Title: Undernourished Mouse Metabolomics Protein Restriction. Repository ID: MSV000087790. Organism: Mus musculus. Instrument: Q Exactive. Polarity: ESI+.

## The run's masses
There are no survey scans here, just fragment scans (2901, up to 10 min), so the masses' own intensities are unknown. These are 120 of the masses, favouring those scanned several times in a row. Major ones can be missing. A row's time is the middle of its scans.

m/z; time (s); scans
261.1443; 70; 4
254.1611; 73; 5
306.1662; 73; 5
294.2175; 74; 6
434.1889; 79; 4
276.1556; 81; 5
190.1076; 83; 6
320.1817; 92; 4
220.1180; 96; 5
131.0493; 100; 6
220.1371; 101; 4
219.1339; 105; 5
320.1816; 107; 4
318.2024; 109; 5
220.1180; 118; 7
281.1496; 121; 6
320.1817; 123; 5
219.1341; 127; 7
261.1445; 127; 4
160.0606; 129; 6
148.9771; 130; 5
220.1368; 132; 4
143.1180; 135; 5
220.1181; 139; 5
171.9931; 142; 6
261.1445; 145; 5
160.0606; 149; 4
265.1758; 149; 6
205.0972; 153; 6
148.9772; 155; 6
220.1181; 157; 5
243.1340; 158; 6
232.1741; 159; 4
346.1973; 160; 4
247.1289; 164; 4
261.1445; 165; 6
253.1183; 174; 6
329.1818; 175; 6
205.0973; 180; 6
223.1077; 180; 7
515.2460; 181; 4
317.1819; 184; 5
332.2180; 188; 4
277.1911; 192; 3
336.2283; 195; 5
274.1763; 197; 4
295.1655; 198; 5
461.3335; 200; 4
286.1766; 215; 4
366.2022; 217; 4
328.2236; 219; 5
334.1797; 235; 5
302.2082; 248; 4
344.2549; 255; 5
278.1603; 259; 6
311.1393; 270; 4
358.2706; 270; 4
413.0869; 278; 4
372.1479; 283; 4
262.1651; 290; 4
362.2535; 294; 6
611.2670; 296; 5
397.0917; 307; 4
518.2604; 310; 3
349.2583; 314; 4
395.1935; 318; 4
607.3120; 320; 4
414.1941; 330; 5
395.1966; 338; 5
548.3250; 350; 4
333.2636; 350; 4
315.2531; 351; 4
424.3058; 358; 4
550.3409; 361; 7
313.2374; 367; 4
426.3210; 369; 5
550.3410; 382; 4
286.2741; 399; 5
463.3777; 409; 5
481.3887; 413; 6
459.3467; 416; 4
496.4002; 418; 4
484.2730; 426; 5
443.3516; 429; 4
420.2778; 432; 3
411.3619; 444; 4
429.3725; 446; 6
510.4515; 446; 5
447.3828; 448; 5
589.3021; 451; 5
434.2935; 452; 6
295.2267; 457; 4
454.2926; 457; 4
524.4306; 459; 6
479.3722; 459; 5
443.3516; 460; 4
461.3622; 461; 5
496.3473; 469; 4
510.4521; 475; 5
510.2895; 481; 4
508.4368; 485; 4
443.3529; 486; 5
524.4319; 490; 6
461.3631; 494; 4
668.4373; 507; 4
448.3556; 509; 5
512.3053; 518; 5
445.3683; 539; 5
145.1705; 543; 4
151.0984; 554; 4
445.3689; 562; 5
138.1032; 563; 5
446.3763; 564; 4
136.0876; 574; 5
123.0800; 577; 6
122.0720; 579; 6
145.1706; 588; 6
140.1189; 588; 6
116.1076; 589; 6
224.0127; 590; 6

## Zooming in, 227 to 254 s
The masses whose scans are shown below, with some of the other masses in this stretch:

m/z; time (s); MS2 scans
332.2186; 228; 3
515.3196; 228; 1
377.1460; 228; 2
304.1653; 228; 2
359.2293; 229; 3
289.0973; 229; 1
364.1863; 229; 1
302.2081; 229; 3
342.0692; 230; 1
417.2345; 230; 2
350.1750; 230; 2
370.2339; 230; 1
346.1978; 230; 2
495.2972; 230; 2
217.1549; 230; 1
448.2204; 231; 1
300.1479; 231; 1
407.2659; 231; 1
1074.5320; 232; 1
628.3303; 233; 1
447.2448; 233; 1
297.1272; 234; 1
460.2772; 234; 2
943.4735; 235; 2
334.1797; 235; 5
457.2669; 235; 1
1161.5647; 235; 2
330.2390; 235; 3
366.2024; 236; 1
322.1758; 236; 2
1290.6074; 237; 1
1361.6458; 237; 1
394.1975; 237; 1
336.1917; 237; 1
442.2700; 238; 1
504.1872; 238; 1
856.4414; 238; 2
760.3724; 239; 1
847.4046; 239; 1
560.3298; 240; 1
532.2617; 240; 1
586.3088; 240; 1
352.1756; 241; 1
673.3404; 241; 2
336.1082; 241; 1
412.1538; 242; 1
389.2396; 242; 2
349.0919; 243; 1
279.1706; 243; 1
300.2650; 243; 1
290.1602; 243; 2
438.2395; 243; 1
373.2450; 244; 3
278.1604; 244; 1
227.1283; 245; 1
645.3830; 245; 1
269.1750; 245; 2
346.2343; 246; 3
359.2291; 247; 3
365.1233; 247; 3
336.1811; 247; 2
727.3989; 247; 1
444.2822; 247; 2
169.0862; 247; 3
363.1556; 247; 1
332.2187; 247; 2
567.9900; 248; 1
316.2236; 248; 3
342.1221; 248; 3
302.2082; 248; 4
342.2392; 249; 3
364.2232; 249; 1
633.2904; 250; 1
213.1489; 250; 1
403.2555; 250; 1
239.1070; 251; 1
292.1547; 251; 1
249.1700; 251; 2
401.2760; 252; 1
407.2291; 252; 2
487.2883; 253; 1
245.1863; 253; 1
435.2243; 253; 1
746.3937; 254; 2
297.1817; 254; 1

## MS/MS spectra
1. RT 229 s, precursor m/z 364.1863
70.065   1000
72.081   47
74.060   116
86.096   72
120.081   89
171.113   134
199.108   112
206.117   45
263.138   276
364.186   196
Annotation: Likely Thr-Pro-Phe, CC(O)C(N)C(=O)N1CCCC1C(=O)NC(Cc1ccccc1)C(=O)O or a close isomer (C18H25N3O5, [M+H]+). (p = 0.73)

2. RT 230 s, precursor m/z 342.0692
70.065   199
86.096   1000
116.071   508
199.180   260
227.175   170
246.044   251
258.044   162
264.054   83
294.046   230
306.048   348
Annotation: Mass differences fit 2 H2O to 306.048. By mass alone: 116.071 C5H10NO2+, 86.096 C5H12N+, 70.065 C4H8N+. Possible markers: 86.096 (leucine or isoleucine immonium), 70.065 (proline immonium).

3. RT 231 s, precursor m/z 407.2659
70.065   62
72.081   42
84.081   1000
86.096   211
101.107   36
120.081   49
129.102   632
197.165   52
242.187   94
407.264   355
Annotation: Ion C21H35N4O4+, likely [M+H]+ of C21H34N4O4; structure open. (p = 0.98).
Possible structures for C21H34N4O4 [M+H]+ (probability):
  Lys-Leu-Phe, CC(C)CC(NC(=O)C(N)CCCCN)C(=O)NC(Cc1ccccc1)C(=O)O 0.17
  Lys-Ile-Phe, CCC(C)C(NC(=O)C(N)CCCCN)C(=O)NC(Cc1ccccc1)C(=O)O 0.12
  Leu-Lys-Phe, CC(C)CC(N)C(=O)NC(CCCCN)C(=O)NC(Cc1ccccc1)C(=O)O 0.05
  something else 0.66

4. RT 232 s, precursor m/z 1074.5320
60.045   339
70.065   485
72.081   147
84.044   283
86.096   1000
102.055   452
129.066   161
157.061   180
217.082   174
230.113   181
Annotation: By mass alone: 102.055 C4H8NO2+, 86.096 C5H12N+, 84.044 C4H6NO+, 70.065 C4H8N+, 60.045 C2H6NO+. Possible markers: 86.096 (leucine or isoleucine immonium), 84.044 (glutamate or glutamine fragment), 70.065 (proline immonium).

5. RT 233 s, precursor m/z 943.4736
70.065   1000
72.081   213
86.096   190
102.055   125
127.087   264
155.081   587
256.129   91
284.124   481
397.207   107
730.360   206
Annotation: Ion C40H67N10O16+, likely [M+H]+ of C40H66N10O16; structure open. (p = 0.73)

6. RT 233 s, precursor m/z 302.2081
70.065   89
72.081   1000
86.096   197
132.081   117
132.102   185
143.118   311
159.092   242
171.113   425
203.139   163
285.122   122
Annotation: Ion C14H28N3O4+, likely [M+H]+ of C14H27N3O4; structure open. (p = 0.90)

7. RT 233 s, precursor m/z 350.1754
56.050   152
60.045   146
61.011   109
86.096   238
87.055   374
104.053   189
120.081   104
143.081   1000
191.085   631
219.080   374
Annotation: Ion C14H28N3O5S+, likely [M+H]+ of C14H27N3O5S; structure open. (p = 0.96). Class: Carboxylic acids and derivatives.
Possible structures for C14H27N3O5S [M+H]+ (probability):
  Ser-Met-Leu, CSCCC(NC(=O)C(N)CO)C(=O)NC(CC(C)C)C(=O)O 0.20
  Ser-Met-Ile, CCC(C)C(NC(=O)C(CCSC)NC(=O)C(N)CO)C(=O)O 0.10
  something else 0.70

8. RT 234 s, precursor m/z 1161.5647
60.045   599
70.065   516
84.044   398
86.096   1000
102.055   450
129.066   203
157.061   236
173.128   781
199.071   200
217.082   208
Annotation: By mass alone: 173.128 C8H17N2O2+, 102.055 C4H8NO2+, 86.096 C5H12N+, 70.065 C4H8N+, 60.045 C2H6NO+. Possible markers: 86.096 (leucine or isoleucine immonium), 70.065 (proline immonium).

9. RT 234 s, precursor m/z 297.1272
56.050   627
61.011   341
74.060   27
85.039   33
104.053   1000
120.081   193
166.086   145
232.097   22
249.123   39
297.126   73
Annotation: C14H20N2O3S, seen as [M+H]+. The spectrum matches H-Met-Phe-OH, c1cccc(CC(NC(=O)C(N)CCSC)C(=O)O)c1 (MSI level 2).

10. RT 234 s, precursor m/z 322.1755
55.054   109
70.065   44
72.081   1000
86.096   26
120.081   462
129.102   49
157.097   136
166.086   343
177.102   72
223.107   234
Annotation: Tentatively Val-Gly-Phe, CC(C)C(N)C(=O)NCC(=O)NC(Cc1ccccc1)C(=O)O or a related isomer (C16H23N3O4, [M+H]+). (p = 0.66)

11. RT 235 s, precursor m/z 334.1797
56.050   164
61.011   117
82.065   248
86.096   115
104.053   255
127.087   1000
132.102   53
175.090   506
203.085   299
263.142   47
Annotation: Ion C14H28N3O4S+, likely [M+H]+ of C14H27N3O4S; structure open. (p = 0.98). Class: Carboxylic acids and derivatives.
Possible structures for C14H27N3O4S [M+H]+ (probability):
  Ala-Met-Ile, CCC(C)C(NC(=O)C(CCSC)NC(=O)C(C)N)C(=O)O 0.25
  something else 0.75

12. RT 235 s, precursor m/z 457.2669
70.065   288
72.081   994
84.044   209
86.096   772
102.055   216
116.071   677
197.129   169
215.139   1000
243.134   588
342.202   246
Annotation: Ion C21H37N4O7+, likely [M+H]+ of C21H36N4O7; structure open. (p = 1.00).
Possible structures for C21H36N4O7 [M+H]+ (probability):
  CCC(C)C(NC(=O)C(N)CCC(=O)O)C(=O)NC(C(=O)N1CCCC1C(=O)O)C(C)C (in silico) 0.11
  CC(C)CC(NC(=O)C(N)CCC(=O)O)C(=O)NC(C(=O)N1CCCC1C(=O)O)C(C)C (in silico) 0.04
  something else 0.85

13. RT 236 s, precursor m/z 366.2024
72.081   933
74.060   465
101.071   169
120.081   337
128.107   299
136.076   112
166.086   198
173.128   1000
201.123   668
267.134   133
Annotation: Ion C18H28N3O5+, likely [M+H]+ of C18H27N3O5; structure open. (p = 1.00). Class: Polypeptides.
Possible structures for C18H27N3O5 [M+H]+ (probability):
  Val-Thr-Phe, CC(C)C(N)C(=O)NC(C(=O)NC(Cc1ccccc1)C(=O)O)C(C)O 0.26
  Thr-Val-Phe, CC(C)C(NC(=O)C(N)C(C)O)C(=O)NC(Cc1ccccc1)C(=O)O 0.08
  something else 0.66

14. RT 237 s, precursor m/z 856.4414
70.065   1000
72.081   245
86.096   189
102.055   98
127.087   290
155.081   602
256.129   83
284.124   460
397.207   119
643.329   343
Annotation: Ion C37H62N9O14+, likely [M+H]+ of C37H61N9O14; structure open. (p = 0.96) Class: Carboxylic acids and derivatives.

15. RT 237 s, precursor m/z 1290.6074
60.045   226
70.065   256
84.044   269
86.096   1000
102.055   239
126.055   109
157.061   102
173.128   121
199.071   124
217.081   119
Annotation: By mass alone: 102.055 C4H8NO2+, 86.096 C5H12N+, 84.044 C4H6NO+, 70.065 C4H8N+, 60.045 C2H6NO+. Possible markers: 86.096 (leucine or isoleucine immonium), 84.044 (glutamate or glutamine fragment), 70.065 (proline immonium).

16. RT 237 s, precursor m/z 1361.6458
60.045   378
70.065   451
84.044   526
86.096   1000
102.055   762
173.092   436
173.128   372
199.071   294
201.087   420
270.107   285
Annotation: By mass alone: 173.092 C7H13N2O3+, 102.055 C4H8NO2+, 86.096 C5H12N+, 84.044 C4H6NO+, 70.065 C4H8N+. Possible markers: 86.096 (leucine or isoleucine immonium), 84.044 (glutamate or glutamine fragment), 70.065 (proline immonium).

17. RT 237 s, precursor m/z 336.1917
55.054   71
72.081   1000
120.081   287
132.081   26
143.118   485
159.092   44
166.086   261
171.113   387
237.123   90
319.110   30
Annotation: Tentatively Ala-Val-Phe, CC(N)C(=O)NC(C(=O)NC(Cc1ccccc1)C(=O)O)C(C)C or a related isomer (C17H25N3O4, [M+H]+). (p = 0.53).
Possible structures for C17H25N3O4 [M+H]+ (probability):
  Ala-Val-Phe, CC(N)C(=O)NC(C(=O)NC(Cc1ccccc1)C(=O)O)C(C)C 0.25
  Val-Ala-Phe, CC(NC(=O)C(N)C(C)C)C(=O)NC(Cc1ccccc1)C(=O)O 0.07
  something else 0.68

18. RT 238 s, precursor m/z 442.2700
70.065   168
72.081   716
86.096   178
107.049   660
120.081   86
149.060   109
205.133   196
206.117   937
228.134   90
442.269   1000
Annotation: Ion C25H36N3O4+, likely [M+H]+ of C25H35N3O4; structure open. (p = 0.96).
Possible structures for C25H35N3O4 [M+H]+ (probability):
  NCCCCN(CCCNC(=O)CCc1ccc(O)cc1)C(=O)CCc1ccc(O)cc1 (in silico) 0.17
  O=C(CCc1ccc(O)cc1)NCCCCNCCCNC(=O)CCc1ccc(O)cc1 (in silico) 0.03
  something else 0.80

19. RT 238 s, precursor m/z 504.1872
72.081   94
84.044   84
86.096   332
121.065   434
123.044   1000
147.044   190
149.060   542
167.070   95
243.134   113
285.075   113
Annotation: Ion formula C25H30NO10+; adduct and structure open. (p = 0.91)

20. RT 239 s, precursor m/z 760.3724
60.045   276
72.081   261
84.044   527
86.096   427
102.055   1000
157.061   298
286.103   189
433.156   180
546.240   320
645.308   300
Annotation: Ion C32H54N7O14+, likely [M+H]+ of C32H53N7O14; structure open. (p = 0.99).
Possible structures for C32H53N7O14 [M+H]+ (probability):
  CCC(C)C(NC(=O)C(CCC(=O)O)NC(=O)C(CCC(=O)O)NC(=O)C(CO)NC(=O)C(N)CO)C(=O)NC(C(=O)N1CCCC1C(=O)O)C(C)C (in silico) 0.17
  something else 0.83

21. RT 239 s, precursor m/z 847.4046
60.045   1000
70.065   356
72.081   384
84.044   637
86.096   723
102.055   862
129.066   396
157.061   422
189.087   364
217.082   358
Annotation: Ion C35H59N8O16+, likely [M+H]+ of C35H58N8O16; structure open. (p = 0.95)

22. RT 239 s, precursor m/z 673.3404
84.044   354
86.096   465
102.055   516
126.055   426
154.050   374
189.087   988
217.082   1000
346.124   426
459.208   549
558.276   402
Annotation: Ion C29H49N6O12+, likely [M+H]+ of C29H48N6O12; structure open. (p = 0.99)

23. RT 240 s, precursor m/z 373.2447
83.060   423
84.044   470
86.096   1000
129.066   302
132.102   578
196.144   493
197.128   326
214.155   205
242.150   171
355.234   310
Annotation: Mass differences fit H2O to 355.234. Ion C17H33N4O5+, likely [M+H]+ of C17H32N4O5; structure open. (p = 1.00).
Possible structures for C17H32N4O5 [M+H]+ (probability):
  Gln-Ile-Leu, CCC(C)C(NC(=O)C(N)CCC(N)=O)C(=O)NC(CC(C)C)C(=O)O 0.08
  Gln-Leu-Ile, CCC(C)C(NC(=O)C(CC(C)C)NC(=O)C(N)CCC(N)=O)C(=O)O 0.05
  Gln-Leu-Leu, CC(C)CC(NC(=O)C(CC(C)C)NC(=O)C(N)CCC(N)=O)C(=O)O 0.05
  something else 0.82

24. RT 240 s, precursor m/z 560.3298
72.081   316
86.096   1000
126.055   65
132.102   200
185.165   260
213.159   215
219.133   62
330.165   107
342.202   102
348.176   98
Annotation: Ion C25H46N5O9+, likely [M+H]+ of C25H45N5O9; structure open. (p = 0.92)

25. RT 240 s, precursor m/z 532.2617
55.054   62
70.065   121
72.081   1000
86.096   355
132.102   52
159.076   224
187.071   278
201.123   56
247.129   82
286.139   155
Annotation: Ion C22H38N5O10+, likely [M+H]+ of C22H37N5O10; structure open. (p = 0.97)

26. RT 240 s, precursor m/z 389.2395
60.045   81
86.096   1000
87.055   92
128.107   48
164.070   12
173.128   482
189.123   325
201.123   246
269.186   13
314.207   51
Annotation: Ion C17H33N4O6+, likely [M+H]+ of C17H32N4O6; structure open. (p = 0.98).
Possible structures for C17H32N4O6 [M+H]+ (probability):
  CC(C)CC(NC(=O)C(N)CO)C(=O)NC(CC(C)C)C(=O)NCC(=O)O (in silico) 0.12
  CCC(C)C(NC(=O)C(N)CO)C(=O)NC(CC(C)C)C(=O)NCC(=O)O (in silico) 0.03
  something else 0.85

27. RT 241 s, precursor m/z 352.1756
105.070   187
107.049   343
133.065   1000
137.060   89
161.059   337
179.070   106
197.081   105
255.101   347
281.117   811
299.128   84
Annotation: Ion C18H26NO6+, likely [M+NH4]+ of C18H22O6; structure open. (p = 0.85)

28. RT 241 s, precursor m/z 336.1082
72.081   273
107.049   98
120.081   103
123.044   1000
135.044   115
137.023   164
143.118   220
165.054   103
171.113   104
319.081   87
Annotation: Best ion formula, uncertain: C16H18NO7+. (p = 0.62)

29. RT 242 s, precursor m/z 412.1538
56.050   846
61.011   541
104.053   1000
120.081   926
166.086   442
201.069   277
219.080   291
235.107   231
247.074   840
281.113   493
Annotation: Likely Met-Asp-Phe, CSCCC(N)C(=O)NC(CC(=O)O)C(=O)NC(Cc1ccccc1)C(=O)O or a close isomer (C18H25N3O6S, [M+H]+). (p = 0.73) Class: Polypeptides.

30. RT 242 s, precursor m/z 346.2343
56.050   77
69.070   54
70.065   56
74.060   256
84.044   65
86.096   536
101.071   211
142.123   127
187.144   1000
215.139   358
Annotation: Ion C16H32N3O5+, likely [M+H]+ of C16H31N3O5; structure open. (p = 1.00). Class: Polypeptides.
Possible structures for C16H31N3O5 [M+H]+ (probability):
  Thr-Ile-Ile, CCC(C)C(NC(=O)C(NC(=O)C(N)C(C)O)C(C)CC)C(=O)O 0.13
  Thr-Ile-Leu, CCC(C)C(NC(=O)C(N)C(C)O)C(=O)NC(CC(C)C)C(=O)O 0.07
  Thr-Leu-Ile, CCC(C)C(NC(=O)C(CC(C)C)NC(=O)C(N)C(C)O)C(=O)O 0.05
  something else 0.75

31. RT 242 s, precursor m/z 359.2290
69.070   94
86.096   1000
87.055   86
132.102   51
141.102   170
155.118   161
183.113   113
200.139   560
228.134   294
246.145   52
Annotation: Tentatively Asn-Leu-Ile, CCC(C)C(NC(=O)C(CC(C)C)NC(=O)C(N)CC(N)=O)C(=O)O or a related isomer (C16H30N4O5, [M+H]+). (p = 0.52)

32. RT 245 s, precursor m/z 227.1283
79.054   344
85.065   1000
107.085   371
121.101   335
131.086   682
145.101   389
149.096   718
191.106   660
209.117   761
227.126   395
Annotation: Mass differences fit H2O to 209.117, 2 H2O to 191.106. By mass alone: 149.096 C10H13O+, 121.101 C9H13+, 107.085 C8H11+, 85.065 C5H9O+, 79.054 C6H7+.

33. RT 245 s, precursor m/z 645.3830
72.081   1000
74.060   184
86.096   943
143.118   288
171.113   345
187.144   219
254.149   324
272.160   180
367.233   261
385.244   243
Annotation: Ion C29H53N6O10+, likely [M+H]+ of C29H52N6O10; structure open. (p = 0.77)

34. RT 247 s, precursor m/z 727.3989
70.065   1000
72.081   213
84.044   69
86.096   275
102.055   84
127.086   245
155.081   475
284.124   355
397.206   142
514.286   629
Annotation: Best ion formula, uncertain: C32H55N8O11+. (p = 0.64)

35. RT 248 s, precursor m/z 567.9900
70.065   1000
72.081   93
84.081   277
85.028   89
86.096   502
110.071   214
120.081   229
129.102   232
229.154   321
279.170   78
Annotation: By mass alone: 129.102 C6H13N2O+, 120.081 C8H10N+, 86.096 C5H12N+, 84.081 C5H10N+, 70.065 C4H8N+. Possible markers: 120.081 (phenylalanine immonium), 86.096 (leucine or isoleucine immonium), 84.081 (lysine or pipecolate immonium).

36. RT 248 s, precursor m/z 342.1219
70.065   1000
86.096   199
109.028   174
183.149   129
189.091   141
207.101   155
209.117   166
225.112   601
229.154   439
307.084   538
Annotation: Mass differences fit H2O + NH3 to 307.084. Best ion formula, uncertain: C12H24NO8S+. (p = 0.53)

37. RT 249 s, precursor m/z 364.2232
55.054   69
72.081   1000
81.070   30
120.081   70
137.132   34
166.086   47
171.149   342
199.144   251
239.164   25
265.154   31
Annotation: Likely Val-Val-Phe, CC(C)C(N)C(=O)NC(C(=O)NC(Cc1ccccc1)C(=O)O)C(C)C or a close isomer (C19H29N3O4, [M+H]+). (p = 0.76)

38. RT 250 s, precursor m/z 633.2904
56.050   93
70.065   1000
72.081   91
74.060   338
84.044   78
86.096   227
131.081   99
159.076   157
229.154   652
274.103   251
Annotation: By mass alone: 159.076 C6H11N2O3+, 131.081 C5H11N2O2+, 86.096 C5H12N+, 74.060 C3H8NO+, 70.065 C4H8N+. Possible markers: 86.096 (leucine or isoleucine immonium), 70.065 (proline immonium).

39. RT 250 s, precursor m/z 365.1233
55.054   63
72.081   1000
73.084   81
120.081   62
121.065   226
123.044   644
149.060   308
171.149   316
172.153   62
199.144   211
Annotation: Best ion formula, uncertain: C18H21O8+. Some main peaks are unassigned, so the spectrum may be mixed.

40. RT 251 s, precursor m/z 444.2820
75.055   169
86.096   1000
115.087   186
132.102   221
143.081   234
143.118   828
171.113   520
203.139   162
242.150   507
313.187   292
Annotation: Best ion formula, uncertain: C20H38N5O6+. This ion alone may not settle the call. (p = 0.62)

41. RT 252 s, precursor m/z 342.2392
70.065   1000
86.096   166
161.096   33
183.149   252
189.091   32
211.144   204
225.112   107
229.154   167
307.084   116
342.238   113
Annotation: Ion C17H32N3O4+, likely [M+H]+ of C17H31N3O4; structure open. (p = 0.98). Class: Carboxylic acids and derivatives.
Possible structures for C17H31N3O4 [M+H]+ (probability):
  diprotin A, CCC(C)C(N)C(=O)N1CCCC1C(=O)NC(C(=O)O)C(C)CC 0.27
  Leu-Pro-Ile, CCC(C)C(NC(=O)C1CCCN1C(=O)C(N)CC(C)C)C(=O)O 0.08
  something else 0.65

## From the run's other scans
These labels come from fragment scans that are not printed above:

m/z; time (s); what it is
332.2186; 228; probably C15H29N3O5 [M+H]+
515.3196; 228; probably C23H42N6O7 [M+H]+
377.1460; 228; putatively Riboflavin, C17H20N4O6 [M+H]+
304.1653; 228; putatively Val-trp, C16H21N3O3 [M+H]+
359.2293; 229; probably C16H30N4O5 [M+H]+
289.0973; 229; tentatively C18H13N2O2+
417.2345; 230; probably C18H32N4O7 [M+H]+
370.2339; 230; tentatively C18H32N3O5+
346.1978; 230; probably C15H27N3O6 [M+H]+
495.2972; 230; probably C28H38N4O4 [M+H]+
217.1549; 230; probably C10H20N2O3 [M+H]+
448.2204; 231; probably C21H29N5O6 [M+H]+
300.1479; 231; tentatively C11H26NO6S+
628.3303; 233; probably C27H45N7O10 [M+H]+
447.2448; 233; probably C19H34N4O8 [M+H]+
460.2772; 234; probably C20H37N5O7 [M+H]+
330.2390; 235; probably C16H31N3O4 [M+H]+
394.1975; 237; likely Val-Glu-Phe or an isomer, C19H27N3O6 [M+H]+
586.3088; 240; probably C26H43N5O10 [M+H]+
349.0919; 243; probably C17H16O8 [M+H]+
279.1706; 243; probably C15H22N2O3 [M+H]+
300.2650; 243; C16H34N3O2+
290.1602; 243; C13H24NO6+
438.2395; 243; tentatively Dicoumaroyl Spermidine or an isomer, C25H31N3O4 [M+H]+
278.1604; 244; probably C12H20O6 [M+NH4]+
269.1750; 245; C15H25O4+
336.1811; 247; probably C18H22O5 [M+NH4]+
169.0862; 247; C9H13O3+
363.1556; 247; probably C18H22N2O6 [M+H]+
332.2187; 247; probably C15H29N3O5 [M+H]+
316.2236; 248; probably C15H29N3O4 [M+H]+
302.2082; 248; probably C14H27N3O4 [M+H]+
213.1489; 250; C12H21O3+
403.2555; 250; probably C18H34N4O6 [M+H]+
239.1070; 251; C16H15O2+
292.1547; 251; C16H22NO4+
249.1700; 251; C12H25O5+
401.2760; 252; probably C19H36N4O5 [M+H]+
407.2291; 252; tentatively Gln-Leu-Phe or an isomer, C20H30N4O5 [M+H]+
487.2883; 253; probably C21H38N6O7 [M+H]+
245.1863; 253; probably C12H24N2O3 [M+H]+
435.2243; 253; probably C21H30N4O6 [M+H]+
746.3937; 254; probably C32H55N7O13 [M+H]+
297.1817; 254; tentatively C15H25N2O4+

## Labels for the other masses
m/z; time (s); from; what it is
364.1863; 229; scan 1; likely Thr-Pro-Phe or an isomer, C18H25N3O5 [M+H]+
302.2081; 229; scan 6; probably C14H27N3O4 [M+H]+
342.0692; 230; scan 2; unknown
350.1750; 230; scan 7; probably C14H27N3O5S [M+H]+
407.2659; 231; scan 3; probably C21H34N4O4 [M+H]+
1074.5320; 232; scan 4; unknown
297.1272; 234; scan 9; putatively H-Met-Phe-OH, C14H20N2O3S [M+H]+
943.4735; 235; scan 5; probably C40H66N10O16 [M+H]+
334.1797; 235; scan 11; probably C14H27N3O4S [M+H]+
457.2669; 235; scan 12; probably C21H36N4O7 [M+H]+
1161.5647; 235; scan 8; unknown
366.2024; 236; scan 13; probably C18H27N3O5 [M+H]+
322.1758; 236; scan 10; tentatively Val-Gly-Phe or an isomer, C16H23N3O4 [M+H]+
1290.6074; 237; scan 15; unknown
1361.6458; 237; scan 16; unknown
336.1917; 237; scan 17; tentatively Ala-Val-Phe or an isomer, C17H25N3O4 [M+H]+
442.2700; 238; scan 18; probably C25H35N3O4 [M+H]+
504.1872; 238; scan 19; C25H30NO10+
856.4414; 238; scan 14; probably C37H61N9O14 [M+H]+
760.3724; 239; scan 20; probably C32H53N7O14 [M+H]+
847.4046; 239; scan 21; probably C35H58N8O16 [M+H]+
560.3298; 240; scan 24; probably C25H45N5O9 [M+H]+
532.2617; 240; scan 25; probably C22H37N5O10 [M+H]+
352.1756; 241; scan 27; probably C18H22O6 [M+NH4]+
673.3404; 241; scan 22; probably C29H48N6O12 [M+H]+
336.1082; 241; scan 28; tentatively C16H18NO7+
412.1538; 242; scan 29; likely Met-Asp-Phe or an isomer, C18H25N3O6S [M+H]+
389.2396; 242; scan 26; probably C17H32N4O6 [M+H]+
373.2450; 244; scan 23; probably C17H32N4O5 [M+H]+
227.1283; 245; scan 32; unknown
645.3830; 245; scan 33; probably C29H52N6O10 [M+H]+
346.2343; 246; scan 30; probably C16H31N3O5 [M+H]+
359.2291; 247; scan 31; tentatively Asn-Leu-Ile or an isomer, C16H30N4O5 [M+H]+
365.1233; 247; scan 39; tentatively C18H21O8+ (the spectrum may be mixed)
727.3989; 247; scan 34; tentatively C32H55N8O11+
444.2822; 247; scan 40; tentatively C20H38N5O6+
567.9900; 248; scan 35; unknown
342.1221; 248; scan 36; tentatively C12H24NO8S+
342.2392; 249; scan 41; probably C17H31N3O4 [M+H]+
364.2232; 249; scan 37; likely Val-Val-Phe or an isomer, C19H29N3O4 [M+H]+
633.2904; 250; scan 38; unknown